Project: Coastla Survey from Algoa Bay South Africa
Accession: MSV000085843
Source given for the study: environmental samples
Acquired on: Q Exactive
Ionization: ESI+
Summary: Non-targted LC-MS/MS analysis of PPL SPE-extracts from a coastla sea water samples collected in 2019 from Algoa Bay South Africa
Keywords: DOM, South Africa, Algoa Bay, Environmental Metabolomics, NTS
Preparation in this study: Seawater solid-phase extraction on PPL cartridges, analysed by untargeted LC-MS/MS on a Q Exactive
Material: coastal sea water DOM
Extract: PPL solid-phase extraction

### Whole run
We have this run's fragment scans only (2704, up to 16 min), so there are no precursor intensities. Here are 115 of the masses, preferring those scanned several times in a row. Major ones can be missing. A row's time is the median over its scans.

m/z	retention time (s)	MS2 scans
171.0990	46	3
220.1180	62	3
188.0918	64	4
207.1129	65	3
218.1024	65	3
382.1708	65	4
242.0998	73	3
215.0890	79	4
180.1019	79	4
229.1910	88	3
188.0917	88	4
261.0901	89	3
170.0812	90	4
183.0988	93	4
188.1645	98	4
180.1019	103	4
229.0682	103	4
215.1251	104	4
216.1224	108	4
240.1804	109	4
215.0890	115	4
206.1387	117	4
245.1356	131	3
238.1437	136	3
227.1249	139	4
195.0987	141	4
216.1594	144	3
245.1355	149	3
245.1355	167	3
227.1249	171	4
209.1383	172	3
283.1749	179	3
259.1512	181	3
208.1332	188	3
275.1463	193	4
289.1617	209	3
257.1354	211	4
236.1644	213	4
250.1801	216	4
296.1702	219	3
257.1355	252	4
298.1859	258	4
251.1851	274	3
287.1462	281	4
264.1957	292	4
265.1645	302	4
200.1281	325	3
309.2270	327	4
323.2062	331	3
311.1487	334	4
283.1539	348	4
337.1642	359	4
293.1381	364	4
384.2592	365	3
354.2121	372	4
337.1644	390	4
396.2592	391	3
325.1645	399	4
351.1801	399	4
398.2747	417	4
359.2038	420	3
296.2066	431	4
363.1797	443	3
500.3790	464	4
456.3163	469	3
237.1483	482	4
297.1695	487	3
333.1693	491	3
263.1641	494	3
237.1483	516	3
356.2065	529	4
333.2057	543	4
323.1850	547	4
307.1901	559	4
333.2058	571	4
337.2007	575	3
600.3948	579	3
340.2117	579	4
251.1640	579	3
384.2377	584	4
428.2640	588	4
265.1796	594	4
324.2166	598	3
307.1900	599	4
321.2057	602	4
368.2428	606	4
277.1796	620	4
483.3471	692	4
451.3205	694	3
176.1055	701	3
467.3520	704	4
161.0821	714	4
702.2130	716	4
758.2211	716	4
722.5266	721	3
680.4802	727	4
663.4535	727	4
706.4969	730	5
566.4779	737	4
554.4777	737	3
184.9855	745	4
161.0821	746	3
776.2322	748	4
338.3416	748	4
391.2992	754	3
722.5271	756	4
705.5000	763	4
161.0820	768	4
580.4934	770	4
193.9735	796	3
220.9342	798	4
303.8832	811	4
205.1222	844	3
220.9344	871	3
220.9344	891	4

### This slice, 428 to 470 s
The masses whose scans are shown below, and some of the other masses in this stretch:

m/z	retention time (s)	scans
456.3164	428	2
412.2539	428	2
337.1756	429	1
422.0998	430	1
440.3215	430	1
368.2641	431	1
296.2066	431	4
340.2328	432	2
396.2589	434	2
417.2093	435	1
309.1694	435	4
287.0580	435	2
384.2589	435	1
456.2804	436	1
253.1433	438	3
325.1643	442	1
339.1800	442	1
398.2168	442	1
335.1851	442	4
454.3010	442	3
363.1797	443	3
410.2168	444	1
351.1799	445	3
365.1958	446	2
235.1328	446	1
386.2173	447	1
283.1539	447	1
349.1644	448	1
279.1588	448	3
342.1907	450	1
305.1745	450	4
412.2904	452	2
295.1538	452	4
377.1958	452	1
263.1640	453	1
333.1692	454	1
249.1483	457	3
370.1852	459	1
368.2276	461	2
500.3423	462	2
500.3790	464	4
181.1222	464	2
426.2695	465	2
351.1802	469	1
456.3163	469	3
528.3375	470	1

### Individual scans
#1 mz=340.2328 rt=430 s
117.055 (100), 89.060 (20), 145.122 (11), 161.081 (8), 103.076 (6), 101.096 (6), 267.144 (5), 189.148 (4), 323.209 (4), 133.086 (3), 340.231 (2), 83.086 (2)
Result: [M+NH4]+ of C15H30O7, probably CCCCOCCOCCOCCOCCOCC(=O)OC. (p = 0.73). Class: Carboxylic acids and derivatives.
Peaks: 340.231 = C15H34NO7+ precursor; 267.144 = C11H23O7+ from *OCCOCCOCCOCCOCC(=O)OC; 161.081 = C7H13O4+ from *CCOCCOCC(=O)OC; 145.122 = C8H17O2+ from *CCOCCOCCCC; 117.055 = C5H9O3+ from *CCOCC(=O)OC; 103.076 = C5H11O2+; 101.096 = C6H13O+ from *CCOCCCC; 89.060 = C4H9O2+
Candidates for C15H30O7 [M+NH4]+, with the chance of each: 0.73 CCCCOCCOCCOCCOCCOCC(=O)OC; 0.27 none of these

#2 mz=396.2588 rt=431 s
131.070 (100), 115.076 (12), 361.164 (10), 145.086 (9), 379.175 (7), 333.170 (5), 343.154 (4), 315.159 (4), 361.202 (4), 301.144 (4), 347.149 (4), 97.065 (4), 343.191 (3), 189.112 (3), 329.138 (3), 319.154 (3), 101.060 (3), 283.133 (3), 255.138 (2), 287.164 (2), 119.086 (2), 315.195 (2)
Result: Ion formula probably C18H38NO8+. (p = 0.53).
Peaks: 145.086 = C7H13O3+; 131.070 = C6H11O3+; 115.076 = C6H11O2+

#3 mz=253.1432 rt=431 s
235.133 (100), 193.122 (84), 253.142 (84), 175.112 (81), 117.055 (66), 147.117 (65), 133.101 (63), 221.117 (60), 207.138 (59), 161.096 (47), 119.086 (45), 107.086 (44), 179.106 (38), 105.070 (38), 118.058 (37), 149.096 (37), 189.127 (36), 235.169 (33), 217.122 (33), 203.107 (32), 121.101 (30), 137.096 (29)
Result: Likely formula C14H20O4 ([M+H]+, ion C14H21O4+). (p = 0.76).
Peaks: 253.142 = C14H21O4+ precursor; 235.133 = C14H19O3+ (H2O lost); 221.117 = C13H17O3+ (CH4O lost); 217.122 = C14H17O2+ (2 H2O lost); 207.138 = C13H19O2+ (CH2O2 lost); 203.107 = C13H15O2+; 193.122 = C12H17O2+ (C2H4O2 lost); 189.127 = C13H17O+ (CH2O2 + H2O lost); 179.106 = C11H15O2+ (C3H6O2 lost); 175.112 = C12H15O+ (C2H6O3 lost); 161.096 = C11H13O+ (C3H8O3 lost); 149.096 = C10H13O+; 147.117 = C11H15+; 137.096 = C9H13O+; 119.086 = C9H11+; 117.055 = C5H9O3+; 107.086 = C8H11+; 105.070 = C8H9+

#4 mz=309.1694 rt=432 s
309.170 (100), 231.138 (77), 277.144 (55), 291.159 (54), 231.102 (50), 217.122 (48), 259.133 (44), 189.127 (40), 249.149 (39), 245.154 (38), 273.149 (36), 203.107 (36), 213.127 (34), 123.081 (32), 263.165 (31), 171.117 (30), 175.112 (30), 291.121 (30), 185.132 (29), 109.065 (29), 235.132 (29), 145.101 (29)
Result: Composition C17H25O5+; not identified further. (p = 1.00).
Peaks: 309.170 = C17H25O5+ precursor; 291.159 = C17H23O4+ (H2O lost); 277.144 = C16H21O4+ (CH4O lost); 273.149 = C17H21O3+ (2 H2O lost); 263.165 = C16H23O3+ (CH2O2 lost); 259.133 = C16H19O3+; 249.149 = C15H21O3+ (C2H4O2 lost); 245.154 = C16H21O2+ (CH2O2 + H2O lost); 235.132 = C14H19O3+ (C3H6O2 lost); 231.138 = C15H19O2+ (C2H6O3 lost); 231.102 = C14H15O3+; 217.122 = C14H17O2+ (C3H8O3 lost); 213.127 = C15H17O+; 203.107 = C13H15O2+; 189.127 = C13H17O+; 185.132 = C14H17+; 175.112 = C12H15O+; 171.117 = C13H15+; 145.101 = C11H13+; 123.081 = C8H11O+; 109.065 = C7H9O+

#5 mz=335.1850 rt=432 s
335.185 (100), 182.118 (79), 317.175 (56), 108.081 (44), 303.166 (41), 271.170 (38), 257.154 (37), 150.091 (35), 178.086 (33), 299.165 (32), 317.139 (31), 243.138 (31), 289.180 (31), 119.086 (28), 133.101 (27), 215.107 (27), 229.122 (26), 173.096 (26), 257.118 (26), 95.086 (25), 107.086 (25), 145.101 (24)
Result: Ion formula probably C19H27O5+. (p = 0.82).
Peaks: 335.185 = C19H27O5+ precursor; 317.175 = C19H25O4+ (H2O lost); 299.165 = C19H23O3+ (2 H2O lost); 289.180 = C18H25O3+ (CH2O2 lost); 271.170 = C18H23O2+ (CH2O2 + H2O lost); 257.154 = C17H21O2+ (C2H6O3 lost); 257.118 = C16H17O3+; 243.138 = C16H19O2+ (C3H8O3 lost); 229.122 = C15H17O2+; 215.107 = C14H15O2+; 173.096 = C12H13O+; 145.101 = C11H13+; 119.086 = C9H11+; 107.086 = C8H11+; 95.086 = C7H11+

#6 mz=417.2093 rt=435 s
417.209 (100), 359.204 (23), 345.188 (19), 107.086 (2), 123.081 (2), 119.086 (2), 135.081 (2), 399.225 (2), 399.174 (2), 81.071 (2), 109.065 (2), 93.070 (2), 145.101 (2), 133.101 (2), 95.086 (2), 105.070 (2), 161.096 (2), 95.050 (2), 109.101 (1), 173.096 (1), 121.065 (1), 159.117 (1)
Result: Likely formula C18H34O9 ([M+Na]+, ion C18H34NaO9+). This scan alone may not settle the call. (p = 0.85).
Peaks: 417.209 = C18H34NaO9+ precursor; 359.204 = C16H32NaO7+ (C2H2O2 lost); 345.188 = C15H30NaO7+ (C3H4O2 lost); 173.096 = C12H13O+; 161.096 = C11H13O+; 159.117 = C12H15+; 145.101 = C11H13+; 123.081 = C8H11O+; 121.065 = C8H9O+; 119.086 = C9H11+; 109.101 = C8H13+; 109.065 = C7H9O+; 107.086 = C8H11+; 105.070 = C8H9+; 95.086 = C7H11+; 95.050 = C6H7O+; 93.070 = C7H9+; 81.071 = C6H9+
Candidates for C18H34O9 [M+Na]+, with the chance of each: 0.12 O=C(O)CCOCCCOCCCOCCCOCCCOCCC(=O)O (in silico); 0.06 C=CCOCCOCCOCCOCCOCCOCCOCCC(=O)O; 0.82 none of these

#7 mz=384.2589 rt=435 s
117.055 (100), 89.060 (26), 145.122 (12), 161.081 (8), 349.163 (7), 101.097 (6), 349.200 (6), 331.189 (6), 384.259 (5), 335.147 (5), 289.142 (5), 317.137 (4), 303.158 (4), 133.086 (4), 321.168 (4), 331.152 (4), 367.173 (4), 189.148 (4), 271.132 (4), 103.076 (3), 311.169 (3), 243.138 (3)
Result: Tentatively CCCCOCCOCCOCCOCCOCCOCC(=O)OC (C17H34O8, [M+NH4]+). (p = 0.53). Class: Carboxylic acids and derivatives.
Peaks: 384.259 = C17H38NO8+ precursor; 161.081 = C7H13O4+; 145.122 = C8H17O2+; 117.055 = C5H9O3+; 101.097 = C6H13O+; 89.060 = C4H9O2+
Candidates for C17H34O8 [M+NH4]+, with the chance of each: 0.53 CCCCOCCOCCOCCOCCOCCOCC(=O)OC; 0.47 none of these

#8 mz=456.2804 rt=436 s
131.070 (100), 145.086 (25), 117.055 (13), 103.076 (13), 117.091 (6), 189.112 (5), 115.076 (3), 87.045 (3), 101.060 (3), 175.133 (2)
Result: Likely formula C20H38O10 ([M+NH4]+, ion C20H42NO10+). (p = 0.75).
Peaks: 189.112 = C9H17O4+; 145.086 = C7H13O3+; 131.070 = C6H11O3+; 117.091 = C6H13O2+; 117.055 = C5H9O3+; 103.076 = C5H11O2+

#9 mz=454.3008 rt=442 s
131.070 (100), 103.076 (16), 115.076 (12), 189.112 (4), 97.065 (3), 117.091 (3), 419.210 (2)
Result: Ion formula probably C21H44NO9+. (p = 0.66).
Peaks: 131.070 = C6H11O3+; 115.076 = C6H11O2+; 103.076 = C5H11O2+

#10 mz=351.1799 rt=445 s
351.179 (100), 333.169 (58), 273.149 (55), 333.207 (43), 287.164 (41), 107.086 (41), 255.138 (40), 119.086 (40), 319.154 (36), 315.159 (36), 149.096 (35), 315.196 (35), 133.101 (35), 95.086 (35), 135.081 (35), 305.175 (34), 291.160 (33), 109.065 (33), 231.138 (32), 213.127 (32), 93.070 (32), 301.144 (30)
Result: Likely formula C19H26O6 ([M+H]+, ion C19H27O6+). (p = 0.88).
Peaks: 351.179 = C19H27O6+ precursor; 333.169 = C19H25O5+ (H2O lost); 319.154 = C18H23O5+ (CH4O lost); 315.159 = C19H23O4+ (2 H2O lost); 305.175 = C18H25O4+ (CH2O2 lost); 301.144 = C18H21O4+; 287.164 = C18H23O3+ (CH2O2 + H2O lost); 273.149 = C17H21O3+ (C2H6O3 lost); 255.138 = C17H19O2+; 231.138 = C15H19O2+; 213.127 = C15H17O+; 149.096 = C10H13O+; 119.086 = C9H11+; 109.065 = C7H9O+; 107.086 = C8H11+; 95.086 = C7H11+; 93.070 = C7H9+

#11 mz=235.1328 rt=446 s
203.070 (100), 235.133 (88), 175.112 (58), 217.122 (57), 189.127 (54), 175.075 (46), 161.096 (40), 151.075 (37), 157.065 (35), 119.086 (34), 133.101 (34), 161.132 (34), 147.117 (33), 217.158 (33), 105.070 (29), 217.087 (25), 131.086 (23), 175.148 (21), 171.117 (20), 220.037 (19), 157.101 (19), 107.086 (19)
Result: Composition C14H19O3+; not identified further. (p = 1.00).
Peaks: 235.133 = C14H19O3+ precursor; 217.122 = C14H17O2+ (H2O lost); 189.127 = C13H17O+ (CH2O2 lost); 175.112 = C12H15O+ (C2H4O2 lost); 175.075 = C11H11O2+ (C3H8O lost); 171.117 = C13H15+ (CH2O2 + H2O lost); 161.132 = C12H17+ (C2H2O3 lost); 161.096 = C11H13O+ (C3H6O2 lost); 157.101 = C12H13+ (C2H6O3 lost); 157.065 = C11H9O+; 151.075 = C9H11O2+ (C5H8O lost); 147.117 = C11H15+ (C3H4O3 lost); 131.086 = C10H11+; 119.086 = C9H11+; 107.086 = C8H11+; 105.070 = C8H9+

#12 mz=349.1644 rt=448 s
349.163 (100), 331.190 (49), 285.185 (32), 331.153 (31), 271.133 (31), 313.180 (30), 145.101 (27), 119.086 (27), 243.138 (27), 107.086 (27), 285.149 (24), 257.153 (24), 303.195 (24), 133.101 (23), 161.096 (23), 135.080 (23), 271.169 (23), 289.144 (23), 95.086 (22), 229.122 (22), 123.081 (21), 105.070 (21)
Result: Likely formula C19H24O6 ([M+H]+, ion C19H25O6+). (p = 0.85).
Peaks: 349.163 = C19H25O6+ precursor; 331.153 = C19H23O5+ (H2O lost); 289.144 = C17H21O4+ (C2H4O2 lost); 285.149 = C18H21O3+ (CH2O2 + H2O lost); 271.169 = C18H23O2+ (CH2O4 lost); 271.133 = C17H19O3+ (C2H6O3 lost); 257.153 = C17H21O2+ (C2H4O4 lost); 243.138 = C16H19O2+; 229.122 = C15H17O2+; 161.096 = C11H13O+; 145.101 = C11H13+; 123.081 = C8H11O+; 119.086 = C9H11+; 107.086 = C8H11+; 105.070 = C8H9+; 95.086 = C7H11+

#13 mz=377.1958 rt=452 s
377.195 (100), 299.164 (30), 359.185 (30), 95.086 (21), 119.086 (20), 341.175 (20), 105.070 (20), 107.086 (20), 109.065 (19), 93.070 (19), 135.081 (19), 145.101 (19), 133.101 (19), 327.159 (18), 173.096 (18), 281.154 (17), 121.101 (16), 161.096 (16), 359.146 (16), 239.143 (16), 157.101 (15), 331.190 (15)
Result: Likely formula C21H28O6 ([M+H]+, ion C21H29O6+). (p = 0.86).
Peaks: 377.195 = C21H29O6+ precursor; 359.185 = C21H27O5+ (H2O lost); 341.175 = C21H25O4+ (2 H2O lost); 331.190 = C20H27O4+ (CH2O2 lost); 327.159 = C20H23O4+; 299.164 = C19H23O3+ (C2H6O3 lost); 281.154 = C19H21O2+; 239.143 = C17H19O+; 173.096 = C12H13O+; 161.096 = C11H13O+; 157.101 = C12H13+; 145.101 = C11H13+; 119.086 = C9H11+; 109.065 = C7H9O+; 107.086 = C8H11+; 105.070 = C8H9+; 95.086 = C7H11+; 93.070 = C7H9+

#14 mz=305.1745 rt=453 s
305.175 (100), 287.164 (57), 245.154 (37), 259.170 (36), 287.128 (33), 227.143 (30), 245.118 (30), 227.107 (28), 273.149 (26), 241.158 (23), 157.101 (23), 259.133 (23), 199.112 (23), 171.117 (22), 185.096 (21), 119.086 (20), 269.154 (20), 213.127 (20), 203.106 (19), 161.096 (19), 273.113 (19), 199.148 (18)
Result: Composition C18H25O4+; not identified further. (p = 1.00).
Peaks: 305.175 = C18H25O4+ precursor; 287.164 = C18H23O3+ (H2O lost); 273.149 = C17H21O3+ (CH4O lost); 269.154 = C18H21O2+ (2 H2O lost); 259.170 = C17H23O2+ (CH2O2 lost); 259.133 = C16H19O3+ (C2H6O lost); 245.154 = C16H21O2+ (C2H4O2 lost); 245.118 = C15H17O3+ (C3H8O lost); 241.158 = C17H21O+ (CH2O2 + H2O lost); 227.143 = C16H19O+ (C2H6O3 lost); 227.107 = C15H15O2+; 213.127 = C15H17O+ (C3H8O3 lost); 203.106 = C13H15O2+; 199.148 = C15H19+; 199.112 = C14H15O+; 185.096 = C13H13O+; 171.117 = C13H15+; 161.096 = C11H13O+; 157.101 = C12H13+; 119.086 = C9H11+

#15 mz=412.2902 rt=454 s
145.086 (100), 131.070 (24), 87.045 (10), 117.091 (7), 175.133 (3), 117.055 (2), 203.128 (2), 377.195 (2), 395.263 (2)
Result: Likely formula C19H38O8 ([M+NH4]+, ion C19H42NO8+). (p = 0.82).
Peaks: 145.086 = C7H13O3+; 131.070 = C6H11O3+; 117.091 = C6H13O2+; 87.045 = C4H7O2+
Candidates for C19H38O8 [M+NH4]+, with the chance of each: 0.46 CCCCOCCOCCOCCOCCOCCOCCC(=O)OCC; 0.04 CCC(C)COCCOCCOCCOCCOCCOCCC(=O)OC; 0.50 none of these

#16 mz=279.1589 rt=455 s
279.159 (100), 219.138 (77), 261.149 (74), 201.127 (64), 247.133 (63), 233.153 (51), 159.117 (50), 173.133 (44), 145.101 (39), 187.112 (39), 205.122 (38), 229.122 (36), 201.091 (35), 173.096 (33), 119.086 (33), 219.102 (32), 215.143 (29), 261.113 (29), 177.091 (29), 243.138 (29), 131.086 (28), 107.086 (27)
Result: Likely formula C16H22O4 ([M+H]+, ion C16H23O4+). (p = 0.89).
Peaks: 279.159 = C16H23O4+ precursor; 261.149 = C16H21O3+ (H2O lost); 247.133 = C15H19O3+ (CH4O lost); 243.138 = C16H19O2+ (2 H2O lost); 233.153 = C15H21O2+ (CH2O2 lost); 229.122 = C15H17O2+; 219.138 = C14H19O2+ (C2H4O2 lost); 219.102 = C13H15O3+ (C3H8O lost); 215.143 = C15H19O+ (CH2O2 + H2O lost); 205.122 = C13H17O2+ (C3H6O2 lost); 201.127 = C14H17O+ (C2H6O3 lost); 201.091 = C13H13O2+; 187.112 = C13H15O+ (C3H8O3 lost); 177.091 = C11H13O2+; 173.133 = C13H17+; 173.096 = C12H13O+; 159.117 = C12H15+; 145.101 = C11H13+; 131.086 = C10H11+; 119.086 = C9H11+; 107.086 = C8H11+

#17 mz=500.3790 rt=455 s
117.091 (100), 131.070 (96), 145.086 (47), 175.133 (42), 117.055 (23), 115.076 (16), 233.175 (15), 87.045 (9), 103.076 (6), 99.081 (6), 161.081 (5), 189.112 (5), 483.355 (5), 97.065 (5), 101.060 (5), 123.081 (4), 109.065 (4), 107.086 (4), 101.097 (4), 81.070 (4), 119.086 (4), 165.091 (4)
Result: Likely PPG (8), CC(O)COC(C)COC(C)COC(C)COC(C)COC(C)COC(C)COC(C)CO or a close isomer (C24H50O9, [M+NH4]+). (p = 0.78). Class: Organooxygen compounds.
Peaks: 233.175 = C12H25O4+; 189.112 = C9H17O4+; 175.133 = C9H19O3+; 161.081 = C7H13O4+; 145.086 = C7H13O3+; 131.070 = C6H11O3+; 123.081 = C8H11O+; 119.086 = C9H11+; 117.091 = C6H13O2+; 117.055 = C5H9O3+; 115.076 = C6H11O2+; 109.065 = C7H9O+; 107.086 = C8H11+; 103.076 = C5H11O2+; 101.097 = C6H13O+; 101.060 = C5H9O2+; 99.081 = C6H11O+; 97.065 = C6H9O+; 87.045 = C4H7O2+; 81.070 = C6H9+
Candidates for C24H50O9 [M+NH4]+, with the chance of each: 0.22 PPG (8), CC(O)COC(C)COC(C)COC(C)COC(C)COC(C)COC(C)COC(C)CO; 0.10 OCCCOCCCOCCCOCCCOCCCOCCCOCCCOCCCO; 0.68 none of these

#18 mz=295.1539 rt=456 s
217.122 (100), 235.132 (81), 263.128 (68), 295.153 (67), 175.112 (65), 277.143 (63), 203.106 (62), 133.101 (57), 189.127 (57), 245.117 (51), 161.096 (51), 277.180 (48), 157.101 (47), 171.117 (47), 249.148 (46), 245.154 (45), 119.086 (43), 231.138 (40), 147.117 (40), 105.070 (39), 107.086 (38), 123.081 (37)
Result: Likely formula C16H22O5 ([M+H]+, ion C16H23O5+). (p = 0.85).
Peaks: 295.153 = C16H23O5+ precursor; 277.143 = C16H21O4+ (H2O lost); 263.128 = C15H19O4+ (CH4O lost); 249.148 = C15H21O3+ (CH2O2 lost); 245.117 = C15H17O3+; 235.132 = C14H19O3+ (C2H4O2 lost); 231.138 = C15H19O2+ (CH2O2 + H2O lost); 217.122 = C14H17O2+ (C2H6O3 lost); 203.106 = C13H15O2+ (C3H8O3 lost); 189.127 = C13H17O+; 175.112 = C12H15O+; 171.117 = C13H15+; 161.096 = C11H13O+; 157.101 = C12H13+; 147.117 = C11H15+; 123.081 = C8H11O+; 119.086 = C9H11+; 107.086 = C8H11+; 105.070 = C8H9+

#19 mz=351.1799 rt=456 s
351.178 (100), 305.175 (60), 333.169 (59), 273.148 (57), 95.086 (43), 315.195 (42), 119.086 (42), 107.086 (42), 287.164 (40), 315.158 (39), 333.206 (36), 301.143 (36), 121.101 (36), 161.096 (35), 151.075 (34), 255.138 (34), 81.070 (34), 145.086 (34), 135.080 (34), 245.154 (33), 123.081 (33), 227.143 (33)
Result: Likely formula C19H26O6 ([M+H]+, ion C19H27O6+). (p = 0.88).
Peaks: 351.178 = C19H27O6+ precursor; 333.169 = C19H25O5+ (H2O lost); 315.158 = C19H23O4+ (2 H2O lost); 305.175 = C18H25O4+ (CH2O2 lost); 301.143 = C18H21O4+; 287.164 = C18H23O3+ (CH2O2 + H2O lost); 273.148 = C17H21O3+ (C2H6O3 lost); 255.138 = C17H19O2+; 245.154 = C16H21O2+; 227.143 = C16H19O+; 161.096 = C11H13O+; 151.075 = C9H11O2+; 145.086 = C7H13O3+; 123.081 = C8H11O+; 119.086 = C9H11+; 107.086 = C8H11+; 95.086 = C7H11+; 81.070 = C6H9+

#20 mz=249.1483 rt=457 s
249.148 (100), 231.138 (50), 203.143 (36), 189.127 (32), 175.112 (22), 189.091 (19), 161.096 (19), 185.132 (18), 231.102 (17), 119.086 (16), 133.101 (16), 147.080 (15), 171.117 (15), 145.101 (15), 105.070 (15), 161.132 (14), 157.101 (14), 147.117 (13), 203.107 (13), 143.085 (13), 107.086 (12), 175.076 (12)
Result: Composition C15H21O3+; not identified further. (p = 1.00). Class: Prenol lipids.
Peaks: 249.148 = C15H21O3+ precursor; 231.138 = C15H19O2+ (H2O lost); 203.143 = C14H19O+ (CH2O2 lost); 203.107 = C13H15O2+ (C2H6O lost); 189.127 = C13H17O+ (C2H4O2 lost); 189.091 = C12H13O2+ (C3H8O lost); 185.132 = C14H17+ (CH2O2 + H2O lost); 175.112 = C12H15O+ (C3H6O2 lost); 175.076 = C11H11O2+ (C4H10O lost); 171.117 = C13H15+ (C2H6O3 lost); 161.132 = C12H17+ (C3H4O3 lost); 161.096 = C11H13O+ (C4H8O2 lost); 157.101 = C12H13+ (C3H8O3 lost); 147.117 = C11H15+; 147.080 = C10H11O+; 145.101 = C11H13+; 143.085 = C11H11+; 119.086 = C9H11+; 107.086 = C8H11+; 105.070 = C8H9+

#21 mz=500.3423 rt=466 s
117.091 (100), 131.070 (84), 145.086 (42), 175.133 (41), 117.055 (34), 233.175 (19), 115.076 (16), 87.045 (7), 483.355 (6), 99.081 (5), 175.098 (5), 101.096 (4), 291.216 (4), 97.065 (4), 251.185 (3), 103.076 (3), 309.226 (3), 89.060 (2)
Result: Likely formula C23H46O10 ([M+NH4]+, ion C23H50NO10+). (p = 0.71).
Peaks: 233.175 = C12H25O4+; 175.133 = C9H19O3+; 145.086 = C7H13O3+; 131.070 = C6H11O3+; 117.091 = C6H13O2+; 117.055 = C5H9O3+; 115.076 = C6H11O2+; 101.096 = C6H13O+; 99.081 = C6H11O+; 87.045 = C4H7O2+

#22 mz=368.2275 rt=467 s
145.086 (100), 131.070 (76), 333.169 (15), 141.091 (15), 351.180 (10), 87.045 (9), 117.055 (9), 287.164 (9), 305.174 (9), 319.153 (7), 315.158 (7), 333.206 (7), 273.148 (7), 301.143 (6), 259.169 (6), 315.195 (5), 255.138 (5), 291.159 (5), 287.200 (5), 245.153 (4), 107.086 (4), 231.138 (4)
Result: Ion formula probably C16H34NO8+. This scan alone may not settle the call. (p = 0.70).
Peaks: 145.086 = C7H13O3+; 141.091 = C8H13O2+; 131.070 = C6H11O3+; 117.055 = C5H9O3+; 107.086 = C8H11+; 87.045 = C4H7O2+

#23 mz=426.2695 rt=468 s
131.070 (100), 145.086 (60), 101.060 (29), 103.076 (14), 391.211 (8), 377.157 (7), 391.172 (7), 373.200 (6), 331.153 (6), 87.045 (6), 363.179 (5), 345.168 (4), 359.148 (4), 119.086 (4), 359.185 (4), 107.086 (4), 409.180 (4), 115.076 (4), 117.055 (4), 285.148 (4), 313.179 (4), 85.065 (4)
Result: Likely formula C19H36O9 ([M+NH4]+, ion C19H40NO9+). (p = 0.73).
Peaks: 145.086 = C7H13O3+; 131.070 = C6H11O3+; 119.086 = C9H11+; 117.055 = C5H9O3+; 115.076 = C6H11O2+; 107.086 = C8H11+; 103.076 = C5H11O2+; 101.060 = C5H9O2+; 87.045 = C4H7O2+

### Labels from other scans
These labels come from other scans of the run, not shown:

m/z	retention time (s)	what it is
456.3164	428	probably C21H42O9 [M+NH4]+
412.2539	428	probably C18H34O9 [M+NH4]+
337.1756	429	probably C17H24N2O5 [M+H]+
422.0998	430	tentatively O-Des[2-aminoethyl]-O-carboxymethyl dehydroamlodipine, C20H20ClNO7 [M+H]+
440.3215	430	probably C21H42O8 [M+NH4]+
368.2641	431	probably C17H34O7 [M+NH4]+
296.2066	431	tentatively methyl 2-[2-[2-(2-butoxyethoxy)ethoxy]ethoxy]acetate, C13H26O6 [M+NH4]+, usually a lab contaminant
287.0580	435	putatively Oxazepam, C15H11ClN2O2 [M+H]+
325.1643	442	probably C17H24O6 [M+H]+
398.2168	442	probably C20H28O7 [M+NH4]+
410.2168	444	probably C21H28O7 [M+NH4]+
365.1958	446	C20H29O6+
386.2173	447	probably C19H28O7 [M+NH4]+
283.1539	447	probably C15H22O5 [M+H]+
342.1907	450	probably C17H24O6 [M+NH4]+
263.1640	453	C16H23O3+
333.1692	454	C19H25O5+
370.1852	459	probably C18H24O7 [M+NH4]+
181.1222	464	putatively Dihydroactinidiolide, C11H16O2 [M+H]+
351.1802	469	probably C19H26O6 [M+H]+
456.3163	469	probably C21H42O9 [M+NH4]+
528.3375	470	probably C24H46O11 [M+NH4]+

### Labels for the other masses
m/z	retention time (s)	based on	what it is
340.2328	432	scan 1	likely CCCCOCCOCCOCCOCCOCC(=O)OC, C15H30O7 [M+NH4]+, usually a lab contaminant
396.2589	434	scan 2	tentatively C18H38NO8+
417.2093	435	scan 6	probably C18H34O9 [M+Na]+
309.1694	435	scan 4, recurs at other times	C17H25O5+ (perhaps background, or a peak's tail)
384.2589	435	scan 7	tentatively CCCCOCCOCCOCCOCCOCCOCC(=O)OC, C17H34O8 [M+NH4]+, usually a lab contaminant
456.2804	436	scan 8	probably C20H38O10 [M+NH4]+
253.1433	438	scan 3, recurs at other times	probably C14H20O4 [M+H]+ (perhaps background, or a peak's tail)
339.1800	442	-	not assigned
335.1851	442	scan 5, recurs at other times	tentatively C19H27O5+ (perhaps background, or a peak's tail)
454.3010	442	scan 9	tentatively C21H44NO9+
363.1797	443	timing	probably [M+H-H2O]+ of the molecule that gives 398.2168 (C20H28O7)
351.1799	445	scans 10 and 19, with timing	probably [M+H-H2O]+ of the molecule that gives 386.2173 (C19H28O7)
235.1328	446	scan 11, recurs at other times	C14H19O3+ (perhaps background, or a peak's tail)
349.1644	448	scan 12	probably C19H24O6 [M+H]+
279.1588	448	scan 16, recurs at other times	probably C16H22O4 [M+H]+ (perhaps background, or a peak's tail)
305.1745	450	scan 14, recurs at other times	C18H25O4+ (perhaps background, or a peak's tail)
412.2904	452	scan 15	probably C19H38O8 [M+NH4]+
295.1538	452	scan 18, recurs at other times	probably C16H22O5 [M+H]+ (perhaps background, or a peak's tail)
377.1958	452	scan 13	probably C21H28O6 [M+H]+
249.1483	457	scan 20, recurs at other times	C15H21O3+ (perhaps background, or a peak's tail)
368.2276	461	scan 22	tentatively C16H34NO8+
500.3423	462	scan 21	probably C23H46O10 [M+NH4]+
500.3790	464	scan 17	likely PPG (8) or an isomer, C24H50O9 [M+NH4]+, usually a lab contaminant
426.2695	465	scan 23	probably C19H36O9 [M+NH4]+

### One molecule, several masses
- At 442 s, 2 masses probably come from one molecule, C20H28O7: 398.2168 [M+NH4]+ and 363.1797 [M+H-H2O]+.
- At 447 s, 2 masses probably come from one molecule, C19H28O7: 386.2173 [M+NH4]+ and 351.1799 [M+H-H2O]+.